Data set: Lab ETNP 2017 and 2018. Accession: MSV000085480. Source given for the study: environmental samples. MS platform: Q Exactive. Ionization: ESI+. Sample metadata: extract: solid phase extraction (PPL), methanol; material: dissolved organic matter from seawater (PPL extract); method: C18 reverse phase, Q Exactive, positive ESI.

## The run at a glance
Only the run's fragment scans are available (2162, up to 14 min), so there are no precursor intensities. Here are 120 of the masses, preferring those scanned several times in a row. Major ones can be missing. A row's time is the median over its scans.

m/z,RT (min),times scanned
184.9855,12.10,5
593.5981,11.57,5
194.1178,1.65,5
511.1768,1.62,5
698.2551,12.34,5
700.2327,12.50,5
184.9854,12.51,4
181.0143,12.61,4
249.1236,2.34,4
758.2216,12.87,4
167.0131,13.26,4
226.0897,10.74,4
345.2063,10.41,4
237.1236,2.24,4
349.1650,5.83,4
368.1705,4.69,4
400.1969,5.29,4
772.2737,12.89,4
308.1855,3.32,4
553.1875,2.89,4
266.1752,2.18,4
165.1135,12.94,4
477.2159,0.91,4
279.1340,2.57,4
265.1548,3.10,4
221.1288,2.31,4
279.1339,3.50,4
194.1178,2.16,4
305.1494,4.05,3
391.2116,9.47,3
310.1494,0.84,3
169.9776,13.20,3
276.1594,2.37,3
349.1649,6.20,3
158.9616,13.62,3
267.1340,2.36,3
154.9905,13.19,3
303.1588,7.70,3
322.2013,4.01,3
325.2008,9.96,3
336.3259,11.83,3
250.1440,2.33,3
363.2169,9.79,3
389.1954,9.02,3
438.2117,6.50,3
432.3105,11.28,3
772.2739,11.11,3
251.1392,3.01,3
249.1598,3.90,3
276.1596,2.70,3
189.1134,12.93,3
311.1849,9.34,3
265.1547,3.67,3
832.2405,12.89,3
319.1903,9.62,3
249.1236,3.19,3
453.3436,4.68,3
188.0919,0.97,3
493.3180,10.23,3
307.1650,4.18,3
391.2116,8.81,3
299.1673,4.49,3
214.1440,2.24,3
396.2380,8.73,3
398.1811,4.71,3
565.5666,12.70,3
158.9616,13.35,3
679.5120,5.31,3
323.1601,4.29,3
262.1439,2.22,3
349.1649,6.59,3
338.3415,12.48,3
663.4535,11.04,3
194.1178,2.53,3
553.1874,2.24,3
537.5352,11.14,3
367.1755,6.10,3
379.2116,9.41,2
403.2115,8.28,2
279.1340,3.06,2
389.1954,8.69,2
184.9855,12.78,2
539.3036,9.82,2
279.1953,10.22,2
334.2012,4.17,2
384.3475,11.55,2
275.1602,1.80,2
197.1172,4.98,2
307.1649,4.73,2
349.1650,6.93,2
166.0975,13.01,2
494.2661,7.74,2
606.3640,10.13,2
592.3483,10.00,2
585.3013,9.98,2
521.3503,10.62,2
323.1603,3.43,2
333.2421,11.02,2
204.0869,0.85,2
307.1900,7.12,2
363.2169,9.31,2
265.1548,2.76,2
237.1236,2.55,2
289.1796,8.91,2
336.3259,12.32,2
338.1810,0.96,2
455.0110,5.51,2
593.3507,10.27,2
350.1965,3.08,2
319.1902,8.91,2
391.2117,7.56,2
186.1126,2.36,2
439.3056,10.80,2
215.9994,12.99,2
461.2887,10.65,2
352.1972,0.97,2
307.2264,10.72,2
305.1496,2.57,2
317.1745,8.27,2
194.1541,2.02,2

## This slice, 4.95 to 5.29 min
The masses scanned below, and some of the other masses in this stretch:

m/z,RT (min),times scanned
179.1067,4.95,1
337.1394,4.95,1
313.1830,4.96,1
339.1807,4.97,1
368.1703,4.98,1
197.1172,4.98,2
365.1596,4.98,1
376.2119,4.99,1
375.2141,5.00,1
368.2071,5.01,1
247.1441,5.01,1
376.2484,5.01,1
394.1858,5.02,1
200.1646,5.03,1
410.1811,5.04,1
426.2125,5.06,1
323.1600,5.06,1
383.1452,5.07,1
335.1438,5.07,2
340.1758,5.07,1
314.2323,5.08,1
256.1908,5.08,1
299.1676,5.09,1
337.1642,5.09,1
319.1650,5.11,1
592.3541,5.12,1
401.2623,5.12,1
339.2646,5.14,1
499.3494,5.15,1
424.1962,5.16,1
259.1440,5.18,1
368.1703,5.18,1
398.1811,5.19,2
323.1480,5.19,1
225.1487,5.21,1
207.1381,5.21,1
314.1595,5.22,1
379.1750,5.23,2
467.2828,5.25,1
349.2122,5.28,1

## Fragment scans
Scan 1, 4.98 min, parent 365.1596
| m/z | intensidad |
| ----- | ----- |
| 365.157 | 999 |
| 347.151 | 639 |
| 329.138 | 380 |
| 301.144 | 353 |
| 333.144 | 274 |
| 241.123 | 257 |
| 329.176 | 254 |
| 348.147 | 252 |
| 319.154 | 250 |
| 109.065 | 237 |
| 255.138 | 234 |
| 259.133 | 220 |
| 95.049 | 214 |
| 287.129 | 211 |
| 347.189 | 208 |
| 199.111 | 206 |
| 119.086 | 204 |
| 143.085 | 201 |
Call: Neutral losses: 2 H2O to 329.138, CH2O2 to 319.154, CH2O2 + H2O to 301.144. By mass alone: 143.085 C11H11+, 119.086 C9H11+, 109.065 C7H9O+, 95.049 C6H7O+.

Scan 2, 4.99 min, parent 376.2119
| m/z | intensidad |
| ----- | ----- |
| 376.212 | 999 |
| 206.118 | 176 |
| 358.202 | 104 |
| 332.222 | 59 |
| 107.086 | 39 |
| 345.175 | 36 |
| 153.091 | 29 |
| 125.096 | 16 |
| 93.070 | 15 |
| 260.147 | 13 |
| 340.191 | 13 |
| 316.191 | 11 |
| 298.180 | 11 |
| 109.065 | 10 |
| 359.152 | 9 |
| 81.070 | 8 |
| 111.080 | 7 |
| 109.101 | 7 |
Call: Ion formula C21H30NO5+; adduct and structure open. Estimated probability 1.00.
Peaks: m/z 81.070 C6H9+; m/z 93.070 C7H9+; m/z 107.086 C8H11+; m/z 109.065 C7H9O+; m/z 111.080 C7H11O+; m/z 125.096 C8H13O+; m/z 153.091 C9H13O2+; m/z 206.118 C12H16NO2+ loss of C9H14O3; m/z 298.180 C19H24NO2+ loss of C2H6O3; m/z 316.191 C19H26NO3+ loss of C2H4O2; m/z 332.222 C20H30NO3+ loss of CO2; m/z 340.191 C21H26NO3+ loss of 2 H2O; m/z 358.202 C21H28NO4+ loss of H2O; m/z 376.212 C21H30NO5+ precursor

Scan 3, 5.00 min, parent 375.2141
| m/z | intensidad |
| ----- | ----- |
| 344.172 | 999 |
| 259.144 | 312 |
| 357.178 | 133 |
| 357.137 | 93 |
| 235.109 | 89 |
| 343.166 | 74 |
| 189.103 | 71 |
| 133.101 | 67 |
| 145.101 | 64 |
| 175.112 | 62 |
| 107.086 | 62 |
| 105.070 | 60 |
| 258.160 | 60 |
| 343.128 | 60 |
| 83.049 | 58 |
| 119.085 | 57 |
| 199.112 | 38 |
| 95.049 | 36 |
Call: Neutral losses: CH5N to 344.172. By mass alone: 119.085 C9H11+, 107.086 C8H11+, 105.070 C8H9+, 83.049 C5H7O+.

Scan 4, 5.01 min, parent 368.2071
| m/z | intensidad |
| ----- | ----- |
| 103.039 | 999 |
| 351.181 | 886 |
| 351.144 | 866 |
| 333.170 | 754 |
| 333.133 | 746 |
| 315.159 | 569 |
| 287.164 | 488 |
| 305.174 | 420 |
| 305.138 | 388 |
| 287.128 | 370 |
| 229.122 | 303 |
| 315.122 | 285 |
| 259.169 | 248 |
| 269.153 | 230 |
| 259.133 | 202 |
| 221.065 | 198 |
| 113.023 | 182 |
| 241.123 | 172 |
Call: Likely formula C19H26O6 ([M+NH4]+, ion C19H30NO6+). Estimated probability 0.96.
Peaks: m/z 103.039 C4H7O3+; m/z 113.023 C5H5O3+; m/z 241.123 C16H17O2+; m/z 259.133 C16H19O3+; m/z 259.169 C17H23O2+ loss of C2H7NO4; m/z 269.153 C18H21O2+; m/z 287.128 C17H19O4+; m/z 287.164 C18H23O3+; m/z 305.138 C17H21O5+; m/z 305.174 C18H25O4+ loss of CH5NO2; m/z 315.159 C19H23O4+ loss of 2 H2O + NH3; m/z 333.170 C19H25O5+ loss of H2O + NH3; m/z 351.181 C19H27O6+ loss of NH3

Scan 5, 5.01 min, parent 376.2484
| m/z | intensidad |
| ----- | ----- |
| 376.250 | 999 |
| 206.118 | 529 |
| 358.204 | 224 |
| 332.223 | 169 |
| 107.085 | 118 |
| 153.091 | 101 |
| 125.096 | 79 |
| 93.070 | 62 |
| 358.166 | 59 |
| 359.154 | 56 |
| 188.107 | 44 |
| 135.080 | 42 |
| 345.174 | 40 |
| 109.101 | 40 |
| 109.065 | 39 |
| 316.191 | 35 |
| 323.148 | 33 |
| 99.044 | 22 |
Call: Best ion formula, uncertain: C22H34NO4+. Estimated probability 0.69.
Peaks: m/z 93.070 C7H9+; m/z 99.044 C5H7O2+; m/z 107.085 C8H11+; m/z 109.065 C7H9O+; m/z 109.101 C8H13+; m/z 125.096 C8H13O+; m/z 153.091 C9H13O2+; m/z 188.107 C12H14NO+ loss of C10H20O3; m/z 206.118 C12H16NO2+ loss of C10H18O2; m/z 316.191 C19H26NO3+ loss of C3H8O; m/z 332.223 C20H30NO3+ loss of C2H4O; m/z 376.250 C22H34NO4+ precursor

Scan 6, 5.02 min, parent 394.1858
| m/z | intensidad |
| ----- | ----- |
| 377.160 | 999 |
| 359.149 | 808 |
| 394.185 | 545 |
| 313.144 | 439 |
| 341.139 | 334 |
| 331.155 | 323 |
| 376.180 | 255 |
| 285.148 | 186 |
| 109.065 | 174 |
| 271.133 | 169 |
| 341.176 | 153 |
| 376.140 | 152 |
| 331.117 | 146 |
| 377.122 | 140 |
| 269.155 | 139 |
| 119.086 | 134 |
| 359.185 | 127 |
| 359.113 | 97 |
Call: Likely formula C20H24O7 ([M+NH4]+, ion C20H28NO7+). Estimated probability 0.95.
Peaks: m/z 109.065 C7H9O+; m/z 119.086 C9H11+; m/z 271.133 C17H19O3+ loss of C3H9NO4; m/z 285.148 C18H21O3+ loss of C2H7NO4; m/z 313.144 C19H21O4+; m/z 331.117 C18H19O6+; m/z 331.155 C19H23O5+ loss of CH5NO2; m/z 341.139 C20H21O5+ loss of 2 H2O + NH3; m/z 359.149 C20H23O6+ loss of H2O + NH3; m/z 377.160 C20H25O7+ loss of NH3; m/z 394.185 C20H28NO7+ precursor

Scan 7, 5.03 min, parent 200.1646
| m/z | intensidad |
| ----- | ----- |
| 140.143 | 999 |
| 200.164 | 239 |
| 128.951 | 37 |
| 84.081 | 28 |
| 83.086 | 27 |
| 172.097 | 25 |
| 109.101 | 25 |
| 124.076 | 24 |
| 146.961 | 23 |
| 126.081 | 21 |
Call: Ion formula C11H22NO2+; adduct and structure open. Estimated probability 1.00.
Peaks: m/z 140.143 C9H18N+ loss of C2H4O2; m/z 200.164 C11H22NO2+ precursor

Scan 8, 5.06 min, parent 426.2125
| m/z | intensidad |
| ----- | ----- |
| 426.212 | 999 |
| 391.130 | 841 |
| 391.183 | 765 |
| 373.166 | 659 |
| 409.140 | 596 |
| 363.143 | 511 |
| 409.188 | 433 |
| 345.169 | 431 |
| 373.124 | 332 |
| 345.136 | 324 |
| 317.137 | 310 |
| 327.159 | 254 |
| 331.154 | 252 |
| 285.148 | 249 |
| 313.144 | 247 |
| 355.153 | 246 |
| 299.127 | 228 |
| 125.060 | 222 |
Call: Likely formula C21H28O8 ([M+NH4]+, ion C21H32NO8+). Estimated probability 0.95.
Peaks: m/z 125.060 C7H9O2+; m/z 285.148 C18H21O3+; m/z 299.127 C18H19O4+; m/z 313.144 C19H21O4+; m/z 327.159 C20H23O4+; m/z 331.154 C19H23O5+; m/z 345.169 C20H25O5+; m/z 355.153 C21H23O5+; m/z 363.143 C19H23O7+; m/z 373.166 C21H25O6+ loss of 2 H2O + NH3; m/z 409.188 C21H29O8+ loss of NH3; m/z 426.212 C21H32NO8+ precursor

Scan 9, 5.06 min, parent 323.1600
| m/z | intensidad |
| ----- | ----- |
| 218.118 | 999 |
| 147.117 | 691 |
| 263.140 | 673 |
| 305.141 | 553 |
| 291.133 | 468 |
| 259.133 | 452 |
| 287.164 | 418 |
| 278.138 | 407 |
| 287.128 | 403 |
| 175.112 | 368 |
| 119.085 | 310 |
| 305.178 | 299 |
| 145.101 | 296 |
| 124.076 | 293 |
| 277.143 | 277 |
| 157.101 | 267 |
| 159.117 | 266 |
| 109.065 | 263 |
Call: Neutral losses: CH4O to 291.133, CH3NO to 278.138, C2H4O2 to 263.140. Candidate ion formulas, none certain: C16H23N2O5+, score 0.80. The first would be C16H22N2O5 as [M+H]+. If C16H23N2O5+: fragments: 291.133 C15H19N2O4+, 278.138 C15H20NO4+, 263.140 C14H19N2O3+, 218.118 C13H16NO2+, 175.112 C12H15O+, 159.117 C12H15+, 157.101 C12H13+, 147.117 C11H15+, 124.076 C7H10NO+, 119.085 C9H11+, 109.065 C7H9O+.

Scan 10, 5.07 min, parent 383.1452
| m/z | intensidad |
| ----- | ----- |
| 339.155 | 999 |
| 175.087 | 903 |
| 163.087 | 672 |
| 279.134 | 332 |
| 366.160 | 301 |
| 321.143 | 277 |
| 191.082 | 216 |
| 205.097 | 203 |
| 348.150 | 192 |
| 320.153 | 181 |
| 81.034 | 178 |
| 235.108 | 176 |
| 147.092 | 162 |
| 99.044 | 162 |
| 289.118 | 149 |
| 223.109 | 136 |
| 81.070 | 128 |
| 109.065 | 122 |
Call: Neutral losses: CO2 to 339.155. Candidate ion formulas, none certain: C17H23N2O8+, score 0.54. The first would be C17H22N2O8 as [M+H]+. If C17H23N2O8+: peaks explained: 339.155 C16H23N2O6+, 321.143 C16H21N2O5+, 289.118 C15H17N2O4+, 279.134 C14H19N2O4+, 235.108 C12H15N2O3+, 205.097 C11H13N2O2+, 191.082 C10H11N2O2+, 175.087 C10H11N2O+, 163.087 C9H11N2O+, 147.092 C9H11N2+, 109.065 C7H9O+, 99.044 C5H7O2+, 81.070 C6H9+, 81.034 C5H5O+.

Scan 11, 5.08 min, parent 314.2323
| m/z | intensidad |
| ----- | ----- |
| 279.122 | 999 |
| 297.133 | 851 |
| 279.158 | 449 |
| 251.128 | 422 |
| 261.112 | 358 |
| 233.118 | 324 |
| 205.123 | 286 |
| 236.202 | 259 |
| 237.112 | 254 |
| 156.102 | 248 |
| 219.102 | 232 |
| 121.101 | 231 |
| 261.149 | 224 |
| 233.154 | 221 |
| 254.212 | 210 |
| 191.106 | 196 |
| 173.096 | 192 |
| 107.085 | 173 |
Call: Best ion formula, uncertain: C17H32NO4+.

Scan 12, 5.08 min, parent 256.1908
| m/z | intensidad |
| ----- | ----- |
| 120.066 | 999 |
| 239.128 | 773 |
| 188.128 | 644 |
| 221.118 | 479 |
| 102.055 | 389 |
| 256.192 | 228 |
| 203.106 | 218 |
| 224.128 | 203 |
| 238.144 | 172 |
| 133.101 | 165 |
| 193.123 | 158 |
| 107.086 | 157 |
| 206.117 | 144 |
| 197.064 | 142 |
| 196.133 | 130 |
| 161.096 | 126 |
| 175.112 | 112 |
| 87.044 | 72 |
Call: Best ion formula, uncertain: C14H26NO3+. Estimated probability 0.52.
Peaks: m/z 87.044 C4H7O2+ loss of C10H19NO; m/z 102.055 C4H8NO2+ loss of C10H18O; m/z 107.086 C8H11+ loss of C6H15NO3; m/z 120.066 C4H10NO3+ loss of C10H16; m/z 161.096 C11H13O+; m/z 175.112 C12H15O+; m/z 188.128 C9H18NO3+ loss of C5H8; m/z 193.123 C12H17O2+; m/z 196.133 C11H18NO2+ loss of C3H8O; m/z 256.192 C14H26NO3+ precursor

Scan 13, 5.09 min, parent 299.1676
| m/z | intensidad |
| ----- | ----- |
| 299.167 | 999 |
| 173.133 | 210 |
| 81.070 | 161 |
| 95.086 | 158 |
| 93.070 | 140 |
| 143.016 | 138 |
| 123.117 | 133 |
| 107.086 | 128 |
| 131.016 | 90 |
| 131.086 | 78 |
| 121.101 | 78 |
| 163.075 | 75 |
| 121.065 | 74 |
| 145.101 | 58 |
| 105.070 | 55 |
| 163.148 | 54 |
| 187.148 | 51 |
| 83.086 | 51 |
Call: Formula only (level 4): ion C16H27O3S+; adduct uncertain.
Peaks: m/z 81.070 C6H9+; m/z 83.086 C6H11+; m/z 93.070 C7H9+; m/z 95.086 C7H11+; m/z 105.070 C8H9+ loss of C8H18O3S; m/z 107.086 C8H11+ loss of C8H16O3S; m/z 121.065 C8H9O+ loss of C8H18O2S; m/z 123.117 C9H15+ loss of C7H12O3S; m/z 131.016 C5H7O2S+ loss of C11H20O; m/z 131.086 C10H11+; m/z 143.016 C6H7O2S+ loss of C10H20O; m/z 163.075 C10H11O2+; m/z 163.148 C12H19+ loss of C4H8O3S; m/z 173.133 C13H17+; m/z 187.148 C14H19+; m/z 299.167 C16H27O3S+ precursor

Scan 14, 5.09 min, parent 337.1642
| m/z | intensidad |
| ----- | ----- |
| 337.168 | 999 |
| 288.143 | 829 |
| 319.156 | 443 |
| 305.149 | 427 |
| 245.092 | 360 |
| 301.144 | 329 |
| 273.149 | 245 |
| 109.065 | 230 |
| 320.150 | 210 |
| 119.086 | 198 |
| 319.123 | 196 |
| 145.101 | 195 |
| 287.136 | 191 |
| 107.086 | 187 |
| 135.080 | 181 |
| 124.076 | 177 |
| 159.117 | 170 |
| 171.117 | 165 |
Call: Neutral losses: 2 H2O to 301.144, CH2O2 + H2O to 273.149. By mass alone: 171.117 C13H15+, 159.117 C12H15+, 124.076 C7H10NO+, 119.086 C9H11+, 109.065 C7H9O+, 107.086 C8H11+.

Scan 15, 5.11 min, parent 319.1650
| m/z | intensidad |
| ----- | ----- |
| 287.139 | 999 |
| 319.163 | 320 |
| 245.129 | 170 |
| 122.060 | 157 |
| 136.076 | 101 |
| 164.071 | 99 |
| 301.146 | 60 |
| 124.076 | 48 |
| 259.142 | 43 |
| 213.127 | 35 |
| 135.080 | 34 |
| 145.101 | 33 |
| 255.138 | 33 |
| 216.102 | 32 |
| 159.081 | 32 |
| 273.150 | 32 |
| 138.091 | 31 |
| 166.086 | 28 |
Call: Likely formula C17H22N2O4 ([M+H]+, ion C17H23N2O4+). Estimated probability 0.86.
Peaks: m/z 122.060 C7H8NO+ loss of C10H15NO3; m/z 124.076 C7H10NO+ loss of C10H13NO3; m/z 136.076 C8H10NO+ loss of C9H13NO3; m/z 164.071 C9H10NO2+ loss of C8H13NO2; m/z 245.129 C14H17N2O2+ loss of C3H6O2; m/z 287.139 C16H19N2O3+ loss of CH4O; m/z 319.163 C17H23N2O4+ precursor

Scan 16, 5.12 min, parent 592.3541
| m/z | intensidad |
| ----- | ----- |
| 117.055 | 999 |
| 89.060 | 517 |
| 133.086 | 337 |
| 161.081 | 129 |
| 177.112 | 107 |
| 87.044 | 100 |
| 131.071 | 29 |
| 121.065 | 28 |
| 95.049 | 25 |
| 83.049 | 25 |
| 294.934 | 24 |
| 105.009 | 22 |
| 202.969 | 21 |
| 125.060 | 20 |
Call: Likely COC(=O)COCCOCCOCCOCCOCCOCCOCCOCCOCCOCCOCCO (C25H50O14, [M+NH4]+). Estimated probability 0.74. Class: Carboxylic acids and derivatives.
Peaks: m/z 87.044 C4H7O2+; m/z 89.060 C4H9O2+; m/z 117.055 C5H9O3+; m/z 161.081 C7H13O4+; m/z 177.112 C8H17O4+
Candidates for C25H50O14 [M+NH4]+, with the chance of each: COC(=O)COCCOCCOCCOCCOCCOCCOCCOCCOCCOCCOCCO 74%; other 26%

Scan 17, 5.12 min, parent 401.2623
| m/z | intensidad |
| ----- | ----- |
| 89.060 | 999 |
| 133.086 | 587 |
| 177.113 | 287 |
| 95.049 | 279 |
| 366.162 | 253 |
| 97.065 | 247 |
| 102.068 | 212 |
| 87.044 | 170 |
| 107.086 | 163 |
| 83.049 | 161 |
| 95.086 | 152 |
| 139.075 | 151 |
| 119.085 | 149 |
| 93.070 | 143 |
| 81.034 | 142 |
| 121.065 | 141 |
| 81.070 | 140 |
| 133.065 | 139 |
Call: By mass alone: 121.065 C8H9O+, 119.085 C9H11+, 107.086 C8H11+, 97.065 C6H9O+, 95.086 C7H11+, 93.070 C7H9+, 89.060 C4H9O2+, 87.044 C4H7O2+, 83.049 C5H7O+, 81.070 C6H9+, 81.034 C5H5O+. Often a marker: 89.060 (polyethylene glycol unit); isomers are possible.

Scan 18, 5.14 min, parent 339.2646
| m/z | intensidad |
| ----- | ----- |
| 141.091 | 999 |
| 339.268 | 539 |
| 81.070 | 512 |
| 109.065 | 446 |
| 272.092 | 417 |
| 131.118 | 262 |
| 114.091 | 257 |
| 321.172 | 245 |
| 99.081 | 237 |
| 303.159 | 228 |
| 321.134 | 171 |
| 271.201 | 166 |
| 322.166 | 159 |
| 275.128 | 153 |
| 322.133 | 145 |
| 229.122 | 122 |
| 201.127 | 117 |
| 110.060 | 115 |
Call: Neutral losses: C5H8 to 271.201. By mass alone: 141.091 C8H13O2+, 131.118 C6H15N2O+, 114.091 C6H12NO+, 110.060 C6H8NO+, 109.065 C7H9O+, 99.081 C6H11O+, 81.070 C6H9+. Candidate ion formulas, none certain: C19H35N2O3+, score 0.31.

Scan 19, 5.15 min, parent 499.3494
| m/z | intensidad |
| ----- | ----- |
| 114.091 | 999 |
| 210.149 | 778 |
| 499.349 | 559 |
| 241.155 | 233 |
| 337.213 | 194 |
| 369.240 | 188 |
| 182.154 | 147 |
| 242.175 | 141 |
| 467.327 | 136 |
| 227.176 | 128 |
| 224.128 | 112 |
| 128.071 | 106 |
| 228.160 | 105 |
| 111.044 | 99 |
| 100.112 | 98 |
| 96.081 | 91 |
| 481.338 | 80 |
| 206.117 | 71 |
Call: Likely formula C25H46N4O6 ([M+H]+, ion C25H47N4O6+). Estimated probability 0.99. Class: Fatty Acyls.
Peaks: m/z 96.081 C6H10N+; m/z 100.112 C6H14N+; m/z 111.044 C6H7O2+; m/z 114.091 C6H12NO+; m/z 128.071 C6H10NO2+; m/z 182.154 C11H20NO+; m/z 206.117 C12H16NO2+; m/z 210.149 C12H20NO2+; m/z 224.128 C12H18NO3+; m/z 227.176 C12H23N2O2+; m/z 228.160 C12H22NO3+; m/z 241.155 C12H21N2O3+; m/z 242.175 C13H24NO3+; m/z 337.213 C18H29N2O4+ loss of C7H18N2O2; m/z 369.240 C19H33N2O5+ loss of C6H14N2O; m/z 481.338 C25H45N4O5+ loss of H2O; m/z 499.349 C25H47N4O6+ precursor

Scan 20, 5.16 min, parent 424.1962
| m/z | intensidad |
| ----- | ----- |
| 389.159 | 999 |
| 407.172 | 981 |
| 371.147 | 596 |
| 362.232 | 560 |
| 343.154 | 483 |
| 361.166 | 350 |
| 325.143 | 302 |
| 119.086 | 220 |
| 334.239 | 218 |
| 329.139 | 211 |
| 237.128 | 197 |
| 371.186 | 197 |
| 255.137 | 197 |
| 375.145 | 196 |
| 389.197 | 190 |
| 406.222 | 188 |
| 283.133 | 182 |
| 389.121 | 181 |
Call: Likely formula C21H26O8 ([M+NH4]+, ion C21H30NO8+). Estimated probability 0.89.
Peaks: m/z 119.086 C9H11+; m/z 255.137 C17H19O2+ loss of C4H11NO6; m/z 283.133 C18H19O3+; m/z 325.143 C20H21O4+; m/z 329.139 C19H21O5+; m/z 343.154 C20H23O5+; m/z 361.166 C20H25O6+ loss of CH5NO2; m/z 375.145 C20H23O7+; m/z 389.159 C21H25O7+ loss of H2O + NH3

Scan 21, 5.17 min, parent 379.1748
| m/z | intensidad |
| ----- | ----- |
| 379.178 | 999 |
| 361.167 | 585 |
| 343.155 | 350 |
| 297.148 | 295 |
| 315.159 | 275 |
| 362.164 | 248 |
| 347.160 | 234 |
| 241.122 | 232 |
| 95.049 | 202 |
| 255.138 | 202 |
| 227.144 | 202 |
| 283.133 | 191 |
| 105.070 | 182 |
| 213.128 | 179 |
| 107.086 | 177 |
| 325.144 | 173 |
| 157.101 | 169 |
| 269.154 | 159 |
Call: Neutral losses: 3 H2O to 325.144, CH2O2 + H2O to 315.159. By mass alone: 157.101 C12H13+, 107.086 C8H11+, 105.070 C8H9+, 95.049 C6H7O+.

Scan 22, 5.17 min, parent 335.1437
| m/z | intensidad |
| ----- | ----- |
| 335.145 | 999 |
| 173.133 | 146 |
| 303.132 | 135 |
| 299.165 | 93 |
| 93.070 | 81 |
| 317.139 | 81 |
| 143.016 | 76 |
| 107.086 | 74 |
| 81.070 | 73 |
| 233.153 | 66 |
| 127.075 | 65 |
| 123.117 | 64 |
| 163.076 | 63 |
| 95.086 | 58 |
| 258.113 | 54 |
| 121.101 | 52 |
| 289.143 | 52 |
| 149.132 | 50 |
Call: By mass alone: 173.133 C13H17+, 149.132 C11H17+, 127.075 C7H11O2+, 123.117 C9H15+, 107.086 C8H11+, 95.086 C7H11+, 93.070 C7H9+, 81.070 C6H9+.

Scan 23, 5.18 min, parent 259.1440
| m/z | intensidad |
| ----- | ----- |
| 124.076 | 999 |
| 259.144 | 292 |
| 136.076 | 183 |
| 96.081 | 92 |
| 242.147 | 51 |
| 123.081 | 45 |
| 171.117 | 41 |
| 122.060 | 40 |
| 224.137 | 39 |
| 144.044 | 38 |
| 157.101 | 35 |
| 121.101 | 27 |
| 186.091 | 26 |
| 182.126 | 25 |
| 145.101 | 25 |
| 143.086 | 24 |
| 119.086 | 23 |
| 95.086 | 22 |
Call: Best ion formula, uncertain: C15H19N2O2+. Estimated probability 0.56.
Peaks: m/z 96.081 C6H10N+ loss of C9H9NO2; m/z 122.060 C7H8NO+ loss of C8H11NO; m/z 123.081 C8H11O+ loss of C7H8N2O; m/z 124.076 C7H10NO+ loss of C8H9NO; m/z 136.076 C8H10NO+ loss of C7H9NO; m/z 171.117 C13H15+ loss of C2H4N2O2; m/z 259.144 C15H19N2O2+ precursor

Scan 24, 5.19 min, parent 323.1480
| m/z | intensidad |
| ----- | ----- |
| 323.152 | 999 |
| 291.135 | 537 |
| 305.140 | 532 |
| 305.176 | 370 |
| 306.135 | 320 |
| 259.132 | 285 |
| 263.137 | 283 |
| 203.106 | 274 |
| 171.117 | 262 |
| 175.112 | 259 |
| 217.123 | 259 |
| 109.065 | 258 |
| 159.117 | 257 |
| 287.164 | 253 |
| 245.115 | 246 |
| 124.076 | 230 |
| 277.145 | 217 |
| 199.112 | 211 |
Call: Neutral losses: CH2O2 + H2O to 259.132. By mass alone: 171.117 C13H15+, 159.117 C12H15+, 124.076 C7H10NO+, 109.065 C7H9O+.

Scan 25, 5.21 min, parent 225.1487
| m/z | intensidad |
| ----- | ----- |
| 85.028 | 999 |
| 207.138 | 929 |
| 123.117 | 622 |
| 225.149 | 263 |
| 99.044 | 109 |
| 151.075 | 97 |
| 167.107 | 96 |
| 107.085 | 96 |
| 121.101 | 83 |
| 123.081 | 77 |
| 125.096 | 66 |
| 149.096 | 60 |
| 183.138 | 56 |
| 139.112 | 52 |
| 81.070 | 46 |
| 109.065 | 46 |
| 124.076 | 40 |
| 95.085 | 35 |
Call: Likely formula C13H20O3 ([M+H]+, ion C13H21O3+). Estimated probability 0.96.
Peaks: m/z 81.070 C6H9+ loss of C7H12O3; m/z 85.028 C4H5O2+ loss of C9H16O; m/z 99.044 C5H7O2+ loss of C8H14O; m/z 107.085 C8H11+ loss of C5H10O3; m/z 109.065 C7H9O+ loss of C6H12O2; m/z 123.081 C8H11O+ loss of C5H10O2; m/z 123.117 C9H15+ loss of C4H6O3; m/z 125.096 C8H13O+ loss of C5H8O2; m/z 139.112 C9H15O+ loss of C4H6O2; m/z 149.096 C10H13O+ loss of C3H8O2; m/z 151.075 C9H11O2+ loss of C4H10O; m/z 167.107 C10H15O2+ loss of C3H6O; m/z 183.138 C11H19O2+ loss of C2H2O; m/z 207.138 C13H19O2+ loss of H2O; m/z 225.149 C13H21O3+ precursor

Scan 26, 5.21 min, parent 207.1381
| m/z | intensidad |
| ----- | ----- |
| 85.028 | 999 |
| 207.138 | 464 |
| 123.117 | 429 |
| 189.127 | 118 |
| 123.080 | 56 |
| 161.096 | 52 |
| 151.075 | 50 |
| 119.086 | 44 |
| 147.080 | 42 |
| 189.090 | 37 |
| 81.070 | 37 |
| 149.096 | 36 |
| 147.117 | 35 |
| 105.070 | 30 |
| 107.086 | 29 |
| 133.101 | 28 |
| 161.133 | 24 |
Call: Elutes with scan 25, and the two masses fit one molecule, C13H20O3, as [M+H]+ there and [M+H-H2O]+ here. That would make the ion C13H19O2+.
Peaks: m/z 85.028 C4H5O2+ loss of C9H14; m/z 119.086 C9H11+ loss of C4H8O2; m/z 123.080 C8H11O+ loss of C5H8O; m/z 123.117 C9H15+ loss of C4H4O2; m/z 147.080 C10H11O+ loss of C3H8O; m/z 151.075 C9H11O2+ loss of C4H8; m/z 161.096 C11H13O+ loss of C2H6O; m/z 189.127 C13H17O+ loss of H2O; m/z 207.138 C13H19O2+ precursor

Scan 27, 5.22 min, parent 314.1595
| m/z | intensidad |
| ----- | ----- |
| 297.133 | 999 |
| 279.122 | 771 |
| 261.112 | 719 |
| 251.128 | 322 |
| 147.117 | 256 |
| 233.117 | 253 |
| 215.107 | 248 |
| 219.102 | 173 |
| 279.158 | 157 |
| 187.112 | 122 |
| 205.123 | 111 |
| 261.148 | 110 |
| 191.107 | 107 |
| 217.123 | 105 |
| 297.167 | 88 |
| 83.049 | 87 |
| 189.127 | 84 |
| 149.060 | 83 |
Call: Likely formula C15H20O6 ([M+NH4]+, ion C15H24NO6+). Estimated probability 0.99.
Peaks: m/z 83.049 C5H7O+; m/z 147.117 C11H15+ loss of C4H9NO6; m/z 149.060 C9H9O2+ loss of C6H15NO4; m/z 187.112 C13H15O+; m/z 189.127 C13H17O+ loss of C2H7NO5; m/z 191.107 C12H15O2+ loss of C3H9NO4; m/z 205.123 C13H17O2+ loss of C2H7NO4; m/z 215.107 C14H15O2+; m/z 217.123 C14H17O2+; m/z 219.102 C13H15O3+; m/z 233.117 C14H17O3+; m/z 251.128 C14H19O4+ loss of CH5NO2; m/z 261.112 C15H17O4+ loss of 2 H2O + NH3; m/z 279.122 C15H19O5+ loss of H2O + NH3; m/z 297.133 C15H21O6+ loss of NH3

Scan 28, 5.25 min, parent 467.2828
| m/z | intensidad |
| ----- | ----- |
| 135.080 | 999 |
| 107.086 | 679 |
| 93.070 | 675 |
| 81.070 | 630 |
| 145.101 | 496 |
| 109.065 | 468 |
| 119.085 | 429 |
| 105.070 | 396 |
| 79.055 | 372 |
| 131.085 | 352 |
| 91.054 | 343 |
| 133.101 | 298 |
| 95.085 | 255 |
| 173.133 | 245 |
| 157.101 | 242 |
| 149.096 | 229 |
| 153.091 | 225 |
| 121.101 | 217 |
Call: By mass alone: 173.133 C13H17+, 157.101 C12H13+, 131.085 C10H11+, 119.085 C9H11+, 109.065 C7H9O+, 107.086 C8H11+, 105.070 C8H9+, 95.085 C7H11+, 93.070 C7H9+, 91.054 C7H7+, 81.070 C6H9+, 79.055 C6H7+. Often a marker: 91.054 (benzyl or tropylium); isomers are possible. Candidate ion formulas, none certain: C26H43O5S+, score 0.47; C22H43O10+, score 0.10.

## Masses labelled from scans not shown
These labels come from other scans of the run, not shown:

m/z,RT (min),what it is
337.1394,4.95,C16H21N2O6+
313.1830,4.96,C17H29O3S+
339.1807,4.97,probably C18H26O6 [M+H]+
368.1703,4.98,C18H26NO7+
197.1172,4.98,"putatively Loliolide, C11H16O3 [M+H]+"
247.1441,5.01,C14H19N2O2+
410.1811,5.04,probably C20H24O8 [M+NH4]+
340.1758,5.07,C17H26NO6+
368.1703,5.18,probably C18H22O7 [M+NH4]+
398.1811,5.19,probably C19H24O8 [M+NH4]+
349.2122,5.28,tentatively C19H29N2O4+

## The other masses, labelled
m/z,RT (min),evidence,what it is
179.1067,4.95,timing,probably [M+H-H2O]+ of the molecule that gives 197.1172 (putatively Loliolide)
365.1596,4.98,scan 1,unknown
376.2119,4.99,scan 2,C21H30NO5+
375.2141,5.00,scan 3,unknown
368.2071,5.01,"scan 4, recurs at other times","probably C19H26O6 [M+NH4]+ (perhaps background, or a peak's tail)"
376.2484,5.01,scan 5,tentatively C22H34NO4+
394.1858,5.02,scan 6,probably C20H24O7 [M+NH4]+
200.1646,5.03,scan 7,C11H22NO2+
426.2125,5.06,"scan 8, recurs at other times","probably C21H28O8 [M+NH4]+ (perhaps background, or a peak's tail)"
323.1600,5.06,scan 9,unknown
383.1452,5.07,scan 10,unknown
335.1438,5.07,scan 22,unknown
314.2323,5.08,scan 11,tentatively C17H32NO4+
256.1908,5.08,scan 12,tentatively C14H26NO3+
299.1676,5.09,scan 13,C16H27O3S+
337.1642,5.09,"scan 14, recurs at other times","unknown (perhaps background, or a peak's tail)"
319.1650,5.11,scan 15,probably C17H22N2O4 [M+H]+
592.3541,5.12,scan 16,"likely COC(=O)COCCOCCOCCOCCOCCOCCOCCOCCOCCOCCOCCO, C25H50O14 [M+NH4]+, usually a lab contaminant"
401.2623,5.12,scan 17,unknown
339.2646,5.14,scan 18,unknown
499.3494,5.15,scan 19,probably C25H46N4O6 [M+H]+
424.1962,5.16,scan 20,probably C21H26O8 [M+NH4]+
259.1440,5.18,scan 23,tentatively C15H19N2O2+
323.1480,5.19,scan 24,unknown
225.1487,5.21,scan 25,probably C13H20O3 [M+H]+
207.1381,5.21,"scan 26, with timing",probably [M+H-H2O]+ of the molecule that gives 225.1487 (C13H20O3)
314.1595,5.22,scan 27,probably C15H20O6 [M+NH4]+
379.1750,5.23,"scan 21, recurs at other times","unknown (perhaps background, or a peak's tail)"
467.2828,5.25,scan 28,unknown

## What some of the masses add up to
- At 4.98 min, 2 masses probably come from one molecule, putatively Loliolide (C11H16O3): 197.1172 [M+H]+ and 179.1067 [M+H-H2O]+.
- At 5.21 min, 2 masses probably come from one molecule, C13H20O3: 225.1487 [M+H]+ and 207.1381 [M+H-H2O]+.